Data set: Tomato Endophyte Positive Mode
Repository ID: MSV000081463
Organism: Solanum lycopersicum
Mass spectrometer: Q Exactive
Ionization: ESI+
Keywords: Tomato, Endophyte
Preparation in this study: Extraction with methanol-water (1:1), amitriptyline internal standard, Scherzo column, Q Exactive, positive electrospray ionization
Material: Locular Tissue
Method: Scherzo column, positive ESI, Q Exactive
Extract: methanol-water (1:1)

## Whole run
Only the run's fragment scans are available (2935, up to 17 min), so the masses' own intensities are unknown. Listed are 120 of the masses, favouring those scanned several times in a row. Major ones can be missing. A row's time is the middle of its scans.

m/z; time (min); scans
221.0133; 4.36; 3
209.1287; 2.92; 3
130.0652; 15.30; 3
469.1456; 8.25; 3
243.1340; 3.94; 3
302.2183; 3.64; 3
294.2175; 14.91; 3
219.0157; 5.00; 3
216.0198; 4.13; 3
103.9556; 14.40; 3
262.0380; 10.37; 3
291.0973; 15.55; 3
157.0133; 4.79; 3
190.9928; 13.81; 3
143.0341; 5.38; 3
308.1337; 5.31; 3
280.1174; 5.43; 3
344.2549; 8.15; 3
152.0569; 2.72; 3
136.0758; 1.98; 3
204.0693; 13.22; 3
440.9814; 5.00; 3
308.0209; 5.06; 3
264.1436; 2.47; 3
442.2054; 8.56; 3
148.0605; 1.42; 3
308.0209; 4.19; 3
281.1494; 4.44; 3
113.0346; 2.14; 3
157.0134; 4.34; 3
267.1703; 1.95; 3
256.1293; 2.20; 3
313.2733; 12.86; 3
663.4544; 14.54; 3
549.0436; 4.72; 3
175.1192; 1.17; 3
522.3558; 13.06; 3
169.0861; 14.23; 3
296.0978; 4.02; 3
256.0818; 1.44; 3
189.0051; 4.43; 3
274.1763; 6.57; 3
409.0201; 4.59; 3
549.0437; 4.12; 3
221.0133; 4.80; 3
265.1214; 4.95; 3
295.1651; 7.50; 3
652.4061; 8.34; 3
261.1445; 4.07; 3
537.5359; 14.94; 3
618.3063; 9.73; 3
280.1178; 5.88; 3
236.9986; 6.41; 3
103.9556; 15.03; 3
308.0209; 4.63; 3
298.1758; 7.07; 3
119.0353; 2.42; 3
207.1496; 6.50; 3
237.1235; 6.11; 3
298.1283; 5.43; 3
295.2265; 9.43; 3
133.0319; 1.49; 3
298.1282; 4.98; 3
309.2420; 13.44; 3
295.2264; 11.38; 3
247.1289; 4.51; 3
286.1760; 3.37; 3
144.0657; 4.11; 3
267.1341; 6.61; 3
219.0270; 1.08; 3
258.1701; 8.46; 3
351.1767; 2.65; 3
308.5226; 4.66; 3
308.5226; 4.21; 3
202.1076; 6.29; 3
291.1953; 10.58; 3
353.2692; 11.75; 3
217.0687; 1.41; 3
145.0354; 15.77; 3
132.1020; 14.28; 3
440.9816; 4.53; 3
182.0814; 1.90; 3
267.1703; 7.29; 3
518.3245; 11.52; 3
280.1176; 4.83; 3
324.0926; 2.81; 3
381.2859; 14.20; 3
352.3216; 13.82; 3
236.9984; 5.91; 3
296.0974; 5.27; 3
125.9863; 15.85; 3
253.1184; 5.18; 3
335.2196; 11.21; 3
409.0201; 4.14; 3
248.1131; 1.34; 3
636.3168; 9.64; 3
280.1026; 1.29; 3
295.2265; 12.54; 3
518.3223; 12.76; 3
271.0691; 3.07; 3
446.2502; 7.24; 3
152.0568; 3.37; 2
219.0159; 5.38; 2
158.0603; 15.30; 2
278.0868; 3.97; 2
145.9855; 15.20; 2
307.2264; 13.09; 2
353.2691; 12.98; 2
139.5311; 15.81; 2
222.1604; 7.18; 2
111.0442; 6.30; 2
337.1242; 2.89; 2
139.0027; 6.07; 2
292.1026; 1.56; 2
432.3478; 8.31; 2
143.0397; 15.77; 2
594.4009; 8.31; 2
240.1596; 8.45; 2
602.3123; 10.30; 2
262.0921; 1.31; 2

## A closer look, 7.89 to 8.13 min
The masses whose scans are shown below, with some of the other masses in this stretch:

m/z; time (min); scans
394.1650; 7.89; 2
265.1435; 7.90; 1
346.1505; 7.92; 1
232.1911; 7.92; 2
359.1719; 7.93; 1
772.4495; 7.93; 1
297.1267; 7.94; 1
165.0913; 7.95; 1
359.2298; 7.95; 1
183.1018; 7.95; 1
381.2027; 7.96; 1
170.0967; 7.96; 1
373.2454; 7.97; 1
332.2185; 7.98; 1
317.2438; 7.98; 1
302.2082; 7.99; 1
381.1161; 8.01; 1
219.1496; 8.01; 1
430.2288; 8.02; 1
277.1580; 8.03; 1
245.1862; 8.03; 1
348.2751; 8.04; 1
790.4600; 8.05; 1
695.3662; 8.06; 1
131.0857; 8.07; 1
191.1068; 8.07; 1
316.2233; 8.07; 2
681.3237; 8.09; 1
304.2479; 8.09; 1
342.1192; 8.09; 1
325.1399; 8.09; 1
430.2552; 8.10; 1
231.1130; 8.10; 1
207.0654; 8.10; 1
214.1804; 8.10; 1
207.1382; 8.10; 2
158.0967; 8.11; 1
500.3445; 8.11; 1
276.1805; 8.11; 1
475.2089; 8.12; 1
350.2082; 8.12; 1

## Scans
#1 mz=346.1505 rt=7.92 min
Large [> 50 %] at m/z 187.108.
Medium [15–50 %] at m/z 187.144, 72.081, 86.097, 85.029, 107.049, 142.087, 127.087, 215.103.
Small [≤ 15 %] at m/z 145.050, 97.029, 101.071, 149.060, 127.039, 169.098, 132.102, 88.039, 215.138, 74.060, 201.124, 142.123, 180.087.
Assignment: Ion formula C15H24NO8+; adduct and structure open. A better scan would help confirm this. Estimated probability 0.91.
Fragment ions:
- 85.029 C4H5O2+
- 97.029 C5H5O2+
- 107.049 C7H7O+
- 127.039 C6H7O3+
- 145.050 C6H9O4+
- 149.060 C9H9O2+ (loss of C6H15NO6)
- 180.087 C6H14NO5+ (loss of C9H10O3)

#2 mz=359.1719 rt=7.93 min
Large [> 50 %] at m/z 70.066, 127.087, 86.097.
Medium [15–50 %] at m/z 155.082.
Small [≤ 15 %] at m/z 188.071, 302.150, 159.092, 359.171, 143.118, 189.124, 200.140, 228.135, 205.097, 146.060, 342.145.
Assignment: Likely NCC(=O)N1CCCC1C(=O)NC(Cc1c[nH]c2ccccc12)C(=O)O or a close isomer (C18H22N4O4, [M+H]+). Estimated probability 0.74. Likely class: Carboxylic acids and derivatives.
Fragment ions:
- 70.066 C4H8N+
- 86.097 C5H12N+
- 127.087 C6H11N2O+
- 143.118 C7H15N2O+
- 146.060 C9H8NO+
- 155.082 C7H11N2O2+
- 159.092 C10H11N2+
- 188.071 C11H10NO2+ (loss of C7H13N3O2)
- 189.124 C8H17N2O3+ (loss of C10H6N2O)
- 200.140 C9H18N3O2+ (loss of C9H5NO2)
- 205.097 C11H13N2O2+ (loss of C7H10N2O2)
- 228.135 C10H18N3O3+ (loss of C8H5NO)
- 302.150 C16H20N3O3+ (loss of C2H3NO)
- 342.145 C18H20N3O4+ (loss of NH3)
- 359.171 C18H23N4O4+ (precursor)

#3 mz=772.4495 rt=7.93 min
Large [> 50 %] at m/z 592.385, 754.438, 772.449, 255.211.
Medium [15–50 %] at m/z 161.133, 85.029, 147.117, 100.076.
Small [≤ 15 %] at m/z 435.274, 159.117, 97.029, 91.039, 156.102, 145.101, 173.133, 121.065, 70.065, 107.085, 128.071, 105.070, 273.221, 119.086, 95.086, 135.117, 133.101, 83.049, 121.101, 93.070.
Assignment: C39H66NO14+; most likely C39H65NO14 as [M+H]+. No structure assigned. Estimated probability 0.74.
Fragment ions:
- 70.065 C4H8N+
- 83.049 C5H7O+
- 85.029 C4H5O2+
- 91.039 C3H7O3+
- 93.070 C7H9+
- 95.086 C7H11+
- 97.029 C5H5O2+
- 100.076 C5H10NO+
- 105.070 C8H9+
- 107.085 C8H11+
- 119.086 C9H11+
- 121.065 C8H9O+
- 121.101 C9H13+
- 128.071 C6H10NO2+
- 133.101 C10H13+
- 135.117 C10H15+
- 145.101 C11H13+
- 147.117 C11H15+
- 156.102 C8H14NO2+
- 159.117 C12H15+
- 161.133 C12H17+
- 173.133 C13H17+
- 255.211 C19H27+
- 273.221 C19H29O+
- 435.274 C25H39O6+
- 592.385 C33H54NO8+ (loss of C6H12O6)
- 754.438 C39H64NO13+ (loss of H2O)
- 772.449 C39H66NO14+ (precursor)

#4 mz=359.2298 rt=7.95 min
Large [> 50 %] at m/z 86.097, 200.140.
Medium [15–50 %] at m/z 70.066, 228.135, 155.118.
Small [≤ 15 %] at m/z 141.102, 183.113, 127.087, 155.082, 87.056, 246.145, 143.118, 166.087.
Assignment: [M+H]+ of C16H30N4O5; a weak lead is Leu-Asn-Ile, CCC(C)C(NC(=O)C(CC(N)=O)NC(=O)C(N)CC(C)C)C(=O)O or something close to it. Estimated probability 0.51.
Possible structures for C16H30N4O5 [M+H]+ (probability):
- 17% Leu-Asn-Ile, CCC(C)C(NC(=O)C(CC(N)=O)NC(=O)C(N)CC(C)C)C(=O)O
- 12% Ile-Asn-Ile, CCC(C)C(N)C(=O)NC(CC(N)=O)C(=O)NC(C(=O)O)C(C)CC
- 7% Ile-Asn-Leu, CCC(C)C(N)C(=O)NC(CC(N)=O)C(=O)NC(CC(C)C)C(=O)O
- 6% Leu-Asn-Leu, CC(C)CC(N)C(=O)NC(CC(N)=O)C(=O)NC(CC(C)C)C(=O)O
- 58% something else
Fragment ions:
- 70.066 C4H8N+
- 86.097 C5H12N+
- 87.056 C3H7N2O+
- 127.087 C6H11N2O+
- 141.102 C7H13N2O+
- 143.118 C7H15N2O+
- 155.082 C7H11N2O2+
- 155.118 C8H15N2O+
- 166.087 C9H12NO2+ (loss of C7H19N3O3)
- 183.113 C9H15N2O2+ (loss of C7H16N2O3)
- 200.140 C9H18N3O2+ (loss of C7H13NO3)
- 228.135 C10H18N3O3+ (loss of C6H13NO2)
- 246.145 C10H20N3O4+ (loss of C6H11NO)

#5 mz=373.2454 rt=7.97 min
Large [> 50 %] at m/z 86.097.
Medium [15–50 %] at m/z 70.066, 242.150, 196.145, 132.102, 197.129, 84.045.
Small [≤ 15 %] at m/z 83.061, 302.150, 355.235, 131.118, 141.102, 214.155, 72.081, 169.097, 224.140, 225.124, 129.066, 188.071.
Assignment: [M+H]+ of C17H32N4O5; a weak lead is Gln-Leu-Ile, CCC(C)C(NC(=O)C(CC(C)C)NC(=O)C(N)CCC(N)=O)C(=O)O or something close to it. Estimated probability 0.51.
Fragment ions:
- 70.066 C4H8N+
- 72.081 C4H10N+
- 83.061 C4H7N2+
- 84.045 C4H6NO+
- 86.097 C5H12N+
- 129.066 C5H9N2O2+
- 131.118 C6H15N2O+
- 132.102 C6H14NO2+
- 141.102 C7H13N2O+
- 169.097 C8H13N2O2+
- 188.071 C11H10NO2+
- 196.145 C10H18N3O+ (loss of C7H15NO4)
- 197.129 C10H17N2O2+ (loss of C7H16N2O3)
- 214.155 C10H20N3O2+ (loss of C7H13NO3)
- 224.140 C11H18N3O2+ (loss of C6H15NO3)
- 225.124 C11H17N2O3+ (loss of C6H16N2O2)
- 242.150 C11H20N3O3+ (loss of C6H13NO2)
- 355.235 C17H31N4O4+ (loss of H2O)

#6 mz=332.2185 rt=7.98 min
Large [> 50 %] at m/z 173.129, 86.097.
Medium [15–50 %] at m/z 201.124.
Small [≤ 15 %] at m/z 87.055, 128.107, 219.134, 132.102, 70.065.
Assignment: C15H30N3O5+; most likely C15H29N3O5 as [M+H]+. No structure assigned. Estimated probability 0.98.
Possible structures for C15H29N3O5 [M+H]+ (probability):
- 16% Ser-Ile-Ile, CCC(C)C(NC(=O)C(NC(=O)C(N)CO)C(C)CC)C(=O)O
- 10% Ser-Ile-Leu, CCC(C)C(NC(=O)C(N)CO)C(=O)NC(CC(C)C)C(=O)O
- 4% Ser-Leu-Leu, CC(C)CC(NC(=O)C(CC(C)C)NC(=O)C(N)CO)C(=O)O
- 4% Ser-Leu-Ile, CCC(C)C(NC(=O)C(CC(C)C)NC(=O)C(N)CO)C(=O)O
- 66% something else
Fragment ions:
- 70.065 C4H8N+
- 86.097 C5H12N+
- 87.055 C3H7N2O+
- 128.107 C7H14NO+
- 132.102 C6H14NO2+
- 173.129 C8H17N2O2+ (loss of C7H13NO3)
- 201.124 C9H17N2O3+ (loss of C6H13NO2)
- 219.134 C9H19N2O4+ (loss of C6H11NO)

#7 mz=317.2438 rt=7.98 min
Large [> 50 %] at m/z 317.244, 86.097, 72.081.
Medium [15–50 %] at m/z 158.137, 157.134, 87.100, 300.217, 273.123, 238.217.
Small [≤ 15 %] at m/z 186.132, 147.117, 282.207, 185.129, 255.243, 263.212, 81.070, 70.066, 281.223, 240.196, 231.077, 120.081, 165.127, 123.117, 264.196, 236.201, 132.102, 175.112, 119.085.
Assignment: C16H33N2O4+; most likely C16H32N2O4 as [M+H]+. No structure assigned. Estimated probability 0.71.
Fragment ions:
- 70.066 C4H8N+
- 72.081 C4H10N+
- 81.070 C6H9+
- 86.097 C5H12N+
- 119.085 C9H11+
- 120.081 C8H10N+
- 123.117 C9H15+ (loss of C7H18N2O4)
- 132.102 C6H14NO2+ (loss of C10H19NO2)
- 147.117 C11H15+
- 157.134 C8H17N2O+ (loss of C8H16O3)
- 165.127 C11H17O+
- 185.129 C9H17N2O2+ (loss of C7H16O2)
- 236.201 C15H26NO+
- 238.217 C15H28NO+ (loss of CH5NO3)
- 240.196 C14H26NO2+ (loss of C2H7NO2)
- 255.243 C15H31N2O+ (loss of CH2O3)
- 263.212 C16H27N2O+ (loss of 3 H2O)
- 264.196 C16H26NO2+ (loss of 2 H2O + NH3)
- 281.223 C16H29N2O2+ (loss of 2 H2O)
- 282.207 C16H28NO3+ (loss of H2O + NH3)
- 300.217 C16H30NO4+ (loss of NH3)
- 317.244 C16H33N2O4+ (precursor)

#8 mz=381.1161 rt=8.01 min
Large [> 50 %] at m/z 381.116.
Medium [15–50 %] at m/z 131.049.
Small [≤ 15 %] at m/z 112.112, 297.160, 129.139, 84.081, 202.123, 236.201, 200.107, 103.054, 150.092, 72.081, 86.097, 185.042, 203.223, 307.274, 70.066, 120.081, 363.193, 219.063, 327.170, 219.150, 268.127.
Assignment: Small ions: 150.092 C9H12NO+, 129.139 C7H17N2+, 120.081 C8H10N+, 112.112 C7H14N+, 103.054 C8H7+, 86.097 C5H12N+, 84.081 C5H10N+, 72.081 C4H10N+, 70.066 C4H8N+. Possible markers: 84.081 (lysine or pipecolate immonium). Formula: undetermined. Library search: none.

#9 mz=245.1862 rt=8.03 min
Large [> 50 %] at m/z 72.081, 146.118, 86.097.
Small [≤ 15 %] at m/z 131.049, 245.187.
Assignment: C12H25N2O3+; most likely C12H24N2O3 as [M+H]+. No structure assigned. Estimated probability 0.99.
Fragment ions:
- 72.081 C4H10N+ (loss of C8H15NO3)
- 86.097 C5H12N+ (loss of C7H13NO3)
- 131.049 C9H7O+
- 146.118 C7H16NO2+ (loss of C5H9NO)
- 245.187 C12H25N2O3+ (precursor)

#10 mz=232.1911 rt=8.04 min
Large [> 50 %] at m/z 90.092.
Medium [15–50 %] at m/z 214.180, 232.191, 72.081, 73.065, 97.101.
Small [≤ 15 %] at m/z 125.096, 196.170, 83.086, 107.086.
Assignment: C12H26NO3+; most likely C12H25NO3 as [M+H]+. No structure assigned. Estimated probability 0.99.
Possible structures for C12H25NO3 [M+H]+ (probability):
- 11% CCCCCC(O)CC(=O)NCCCCO (in silico)
- 7% O=C(CCCCCCCO)NCCCCO (in silico)
- 82% something else
Fragment ions:
- 72.081 C4H10N+ (loss of C8H16O3)
- 73.065 C4H9O+ (loss of C8H17NO2)
- 83.086 C6H11+ (loss of C6H15NO3)
- 90.092 C4H12NO+ (loss of C8H14O2)
- 97.101 C7H13+ (loss of C5H13NO3)
- 107.086 C8H11+
- 125.096 C8H13O+
- 196.170 C12H22NO+ (loss of 2 H2O)
- 214.180 C12H24NO2+ (loss of H2O)
- 232.191 C12H26NO3+ (precursor)

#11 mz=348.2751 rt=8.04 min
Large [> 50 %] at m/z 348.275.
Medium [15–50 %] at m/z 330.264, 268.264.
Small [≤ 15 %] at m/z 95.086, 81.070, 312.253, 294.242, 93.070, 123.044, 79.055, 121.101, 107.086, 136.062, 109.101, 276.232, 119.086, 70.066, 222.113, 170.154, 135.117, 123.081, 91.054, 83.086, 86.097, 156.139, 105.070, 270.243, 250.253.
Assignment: C18H38NO5+; most likely C18H37NO5 as [M+H]+. No structure assigned. Estimated probability 0.87.
Fragment ions:
- 70.066 C4H8N+
- 79.055 C6H7+
- 81.070 C6H9+
- 83.086 C6H11+
- 86.097 C5H12N+
- 91.054 C7H7+
- 93.070 C7H9+
- 95.086 C7H11+
- 105.070 C8H9+
- 107.086 C8H11+
- 109.101 C8H13+
- 119.086 C9H11+
- 121.101 C9H13+
- 123.044 C7H7O2+
- 123.081 C8H11O+
- 135.117 C10H15+
- 156.139 C9H18NO+ (loss of C9H20O4)
- 170.154 C10H20NO+ (loss of C8H18O4)
- 250.253 C17H32N+
- 268.264 C17H34NO+ (loss of CH4O4)
- 270.243 C16H32NO2+ (loss of C2H6O3)
- 276.232 C18H30NO+
- 294.242 C18H32NO2+ (loss of 3 H2O)
- 312.253 C18H34NO3+ (loss of 2 H2O)
- 330.264 C18H36NO4+ (loss of H2O)
- 348.275 C18H38NO5+ (precursor)

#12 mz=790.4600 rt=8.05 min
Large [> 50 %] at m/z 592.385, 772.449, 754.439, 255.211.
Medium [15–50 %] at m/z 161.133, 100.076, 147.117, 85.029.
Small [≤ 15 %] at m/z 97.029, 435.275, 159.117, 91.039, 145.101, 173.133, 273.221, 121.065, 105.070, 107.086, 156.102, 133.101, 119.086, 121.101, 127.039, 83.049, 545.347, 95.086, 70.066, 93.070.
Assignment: Best ion formula, uncertain: C39H68NO15+. Estimated probability 0.59.
Fragment ions:
- 70.066 C4H8N+
- 83.049 C5H7O+
- 85.029 C4H5O2+
- 91.039 C3H7O3+
- 93.070 C7H9+
- 95.086 C7H11+
- 97.029 C5H5O2+
- 100.076 C5H10NO+
- 105.070 C8H9+
- 107.086 C8H11+
- 119.086 C9H11+
- 121.065 C8H9O+
- 121.101 C9H13+
- 127.039 C6H7O3+
- 133.101 C10H13+
- 145.101 C11H13+
- 147.117 C11H15+
- 156.102 C8H14NO2+
- 159.117 C12H15+
- 161.133 C12H17+
- 173.133 C13H17+
- 255.211 C19H27+
- 273.221 C19H29O+
- 435.275 C25H39O6+
- 592.385 C33H54NO8+ (loss of C6H14O7)
- 754.439 C39H64NO13+ (loss of 2 H2O)
- 772.449 C39H66NO14+ (loss of H2O)

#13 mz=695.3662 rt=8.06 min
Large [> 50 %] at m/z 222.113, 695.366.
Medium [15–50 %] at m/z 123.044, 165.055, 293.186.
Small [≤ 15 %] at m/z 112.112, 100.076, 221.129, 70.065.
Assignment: Ion formula C37H51N4O9+; adduct and structure open. Estimated probability 0.99.
Fragment ions:
- 70.065 C4H8N+
- 100.076 C5H10NO+
- 112.112 C7H14N+
- 123.044 C7H7O2+
- 165.055 C9H9O3+
- 221.129 C12H17N2O2+
- 222.113 C12H16NO3+
- 293.186 C16H25N2O3+
- 695.366 C37H51N4O9+ (precursor)

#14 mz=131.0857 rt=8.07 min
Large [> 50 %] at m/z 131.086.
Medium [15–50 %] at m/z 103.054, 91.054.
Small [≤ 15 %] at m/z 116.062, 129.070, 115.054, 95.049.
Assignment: Ion formula C10H11+; adduct and structure open. Estimated probability 1.00.
Fragment ions:
- 91.054 C7H7+ (loss of C3H4)
- 103.054 C8H7+ (loss of C2H4)
- 115.054 C9H7+ (loss of CH4)
- 116.062 C9H8+•
- 131.086 C10H11+ (precursor)

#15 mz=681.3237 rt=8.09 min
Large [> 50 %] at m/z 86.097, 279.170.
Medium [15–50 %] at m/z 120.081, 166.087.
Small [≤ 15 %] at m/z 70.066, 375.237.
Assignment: Small ions: 120.081 C8H10N+, 86.097 C5H12N+, 70.066 C4H8N+. Possible markers: 120.081 (phenylalanine immonium), 86.097 (leucine or isoleucine immonium). Formula: undetermined. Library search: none.

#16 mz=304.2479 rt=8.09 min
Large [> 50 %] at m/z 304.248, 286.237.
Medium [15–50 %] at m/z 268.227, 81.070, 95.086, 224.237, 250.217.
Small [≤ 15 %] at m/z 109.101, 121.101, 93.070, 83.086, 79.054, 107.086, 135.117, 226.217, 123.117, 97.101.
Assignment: C16H34NO4+; most likely C16H33NO4 as [M+H]+. No structure assigned. Estimated probability 0.95.
Fragment ions:
- 79.054 C6H7+
- 81.070 C6H9+
- 83.086 C6H11+
- 93.070 C7H9+
- 95.086 C7H11+
- 97.101 C7H13+
- 107.086 C8H11+
- 109.101 C8H13+
- 121.101 C9H13+
- 123.117 C9H15+
- 135.117 C10H15+
- 224.237 C15H30N+ (loss of CH4O4)
- 226.217 C14H28NO+ (loss of C2H6O3)
- 250.217 C16H28NO+ (loss of 3 H2O)
- 268.227 C16H30NO2+ (loss of 2 H2O)
- 286.237 C16H32NO3+ (loss of H2O)
- 304.248 C16H34NO4+ (precursor)

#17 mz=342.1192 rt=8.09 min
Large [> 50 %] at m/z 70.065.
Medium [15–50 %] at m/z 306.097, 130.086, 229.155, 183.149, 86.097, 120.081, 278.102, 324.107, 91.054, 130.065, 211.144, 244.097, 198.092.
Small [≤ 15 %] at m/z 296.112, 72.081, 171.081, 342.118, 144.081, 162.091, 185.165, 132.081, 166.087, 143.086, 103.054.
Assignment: C15H20NO8+; most likely C15H19NO8 as [M+H]+. No structure assigned. Estimated probability 0.86.
Possible structures for C15H19NO8 [M+H]+ (probability):
- 17% O=C(O)C(Cc1ccccc1)NC(=O)C1OC(O)C(O)C(O)C1O (in silico)
- 4% O=C(O)C(Cc1ccccc1)NCC(=O)C(O)C(O)C(O)C(=O)O
- 79% something else
Fragment ions:
- 70.065 C4H8N+
- 72.081 C4H10N+
- 86.097 C5H12N+
- 91.054 C7H7+
- 103.054 C8H7+
- 120.081 C8H10N+
- 130.065 C9H8N+
- 130.086 C6H12NO2+
- 132.081 C9H10N+
- 143.086 C11H11+ (loss of C4H9NO8)
- 144.081 C10H10N+ (loss of C5H10O8)
- 162.091 C10H12NO+ (loss of C5H8O7)
- 166.087 C9H12NO2+ (loss of C6H8O6)
- 171.081 C12H11O+ (loss of C3H9NO7)
- 198.092 C13H12NO+
- 244.097 C14H14NO3+
- 278.102 C14H16NO5+ (loss of CH2O2 + H2O)
- 296.112 C14H18NO6+ (loss of CH2O2)
- 306.097 C15H16NO6+ (loss of 2 H2O)
- 324.107 C15H18NO7+ (loss of H2O)
- 342.118 C15H20NO8+ (precursor)

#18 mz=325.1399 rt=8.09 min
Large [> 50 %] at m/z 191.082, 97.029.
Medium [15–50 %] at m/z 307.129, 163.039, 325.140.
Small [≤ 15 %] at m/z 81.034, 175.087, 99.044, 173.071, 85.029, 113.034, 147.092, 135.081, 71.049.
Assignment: Likely Quinoxalinedione + 2Methyl +, Cc1cc2[nH]c(=O)c(=O)n(CC(O)C(O)C(O)CO)c2cc1C (C15H20N2O6, [M+H]+). Estimated probability 0.77.
Possible structures for C15H20N2O6 [M+H]+ (probability):
- 77% Quinoxalinedione + 2Methyl +, Cc1cc2[nH]c(=O)c(=O)n(CC(O)C(O)C(O)CO)c2cc1C
- 23% something else
Fragment ions:
- 71.049 C4H7O+
- 81.034 C5H5O+
- 85.029 C4H5O2+
- 97.029 C5H5O2+
- 99.044 C5H7O2+
- 113.034 C4H5N2O2+
- 135.081 C9H11O+ (loss of C6H10N2O5)
- 147.092 C9H11N2+ (loss of C6H10O6)
- 163.039 C9H7O3+ (loss of C6H14N2O3)
- 173.071 C10H9N2O+ (loss of C5H12O5)
- 175.087 C10H11N2O+ (loss of C5H10O5)
- 191.082 C10H11N2O2+ from *n1c(=O)c(=O)[nH]c2cc(C)c(C)cc21
- 307.129 C15H19N2O5+ (loss of H2O)
- 325.140 C15H21N2O6+ (precursor)

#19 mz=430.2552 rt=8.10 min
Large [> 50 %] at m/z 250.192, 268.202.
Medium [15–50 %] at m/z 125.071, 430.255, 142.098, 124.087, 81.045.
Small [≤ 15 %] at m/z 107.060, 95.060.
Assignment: C20H36N3O7+; most likely C20H35N3O7 as [M+H]+. No structure assigned. Estimated probability 0.99.
Possible structures for C20H35N3O7 [M+H]+ (probability):
- 22% CCCCCCCC(=O)NC(COC1OC(CO)C(O)C(O)C1O)Cc1cnc[nH]1 (in silico)
- 78% something else
Fragment ions:
- 81.045 C4H5N2+
- 95.060 C5H7N2+
- 107.060 C6H7N2+
- 124.087 C6H10N3+
- 125.071 C6H9N2O+
- 142.098 C6H12N3O+
- 250.192 C14H24N3O+ (loss of C6H12O6)
- 268.202 C14H26N3O2+ (loss of C6H10O5)
- 430.255 C20H36N3O7+ (precursor)

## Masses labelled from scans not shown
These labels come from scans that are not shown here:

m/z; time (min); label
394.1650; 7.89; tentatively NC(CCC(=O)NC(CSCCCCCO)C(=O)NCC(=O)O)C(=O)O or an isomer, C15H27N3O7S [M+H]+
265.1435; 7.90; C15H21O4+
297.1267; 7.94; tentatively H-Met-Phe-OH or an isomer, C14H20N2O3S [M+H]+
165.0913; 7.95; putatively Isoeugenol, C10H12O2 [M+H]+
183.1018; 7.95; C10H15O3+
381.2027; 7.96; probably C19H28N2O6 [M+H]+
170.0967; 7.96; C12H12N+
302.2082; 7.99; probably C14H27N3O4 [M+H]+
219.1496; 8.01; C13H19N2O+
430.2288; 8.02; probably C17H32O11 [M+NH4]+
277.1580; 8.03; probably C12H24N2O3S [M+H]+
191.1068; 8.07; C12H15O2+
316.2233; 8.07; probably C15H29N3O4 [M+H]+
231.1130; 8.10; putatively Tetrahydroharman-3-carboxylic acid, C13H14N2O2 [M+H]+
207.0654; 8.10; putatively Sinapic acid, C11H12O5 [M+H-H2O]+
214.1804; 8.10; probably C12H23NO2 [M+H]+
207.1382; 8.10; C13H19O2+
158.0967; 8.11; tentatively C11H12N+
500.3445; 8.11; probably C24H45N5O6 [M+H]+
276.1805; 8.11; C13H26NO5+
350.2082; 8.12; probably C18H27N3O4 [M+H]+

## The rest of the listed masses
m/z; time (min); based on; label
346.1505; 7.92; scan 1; probably C15H24NO8+
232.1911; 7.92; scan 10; probably C12H25NO3 [M+H]+
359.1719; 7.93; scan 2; likely NCC(=O)N1CCCC1C(=O)NC(Cc1c[nH]c2ccccc12)C(=O)O or an isomer, C18H22N4O4 [M+H]+
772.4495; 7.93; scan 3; probably C39H65NO14 [M+H]+
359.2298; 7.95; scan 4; tentatively Leu-Asn-Ile or an isomer, C16H30N4O5 [M+H]+
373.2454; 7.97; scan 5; tentatively Gln-Leu-Ile or an isomer, C17H32N4O5 [M+H]+
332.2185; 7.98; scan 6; probably C15H29N3O5 [M+H]+
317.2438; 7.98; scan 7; probably C16H32N2O4 [M+H]+
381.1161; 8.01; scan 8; unassigned
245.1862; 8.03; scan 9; probably C12H24N2O3 [M+H]+
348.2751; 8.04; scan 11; probably C18H37NO5 [M+H]+
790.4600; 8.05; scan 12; tentatively C39H68NO15+
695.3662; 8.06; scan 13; C37H51N4O9+
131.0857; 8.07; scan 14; C10H11+
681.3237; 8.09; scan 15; unassigned
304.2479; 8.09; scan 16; probably C16H33NO4 [M+H]+
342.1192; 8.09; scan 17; probably C15H19NO8 [M+H]+
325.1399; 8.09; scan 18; likely Quinoxalinedione + 2Methyl +, C15H20N2O6 [M+H]+
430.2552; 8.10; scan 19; probably C20H35N3O7 [M+H]+
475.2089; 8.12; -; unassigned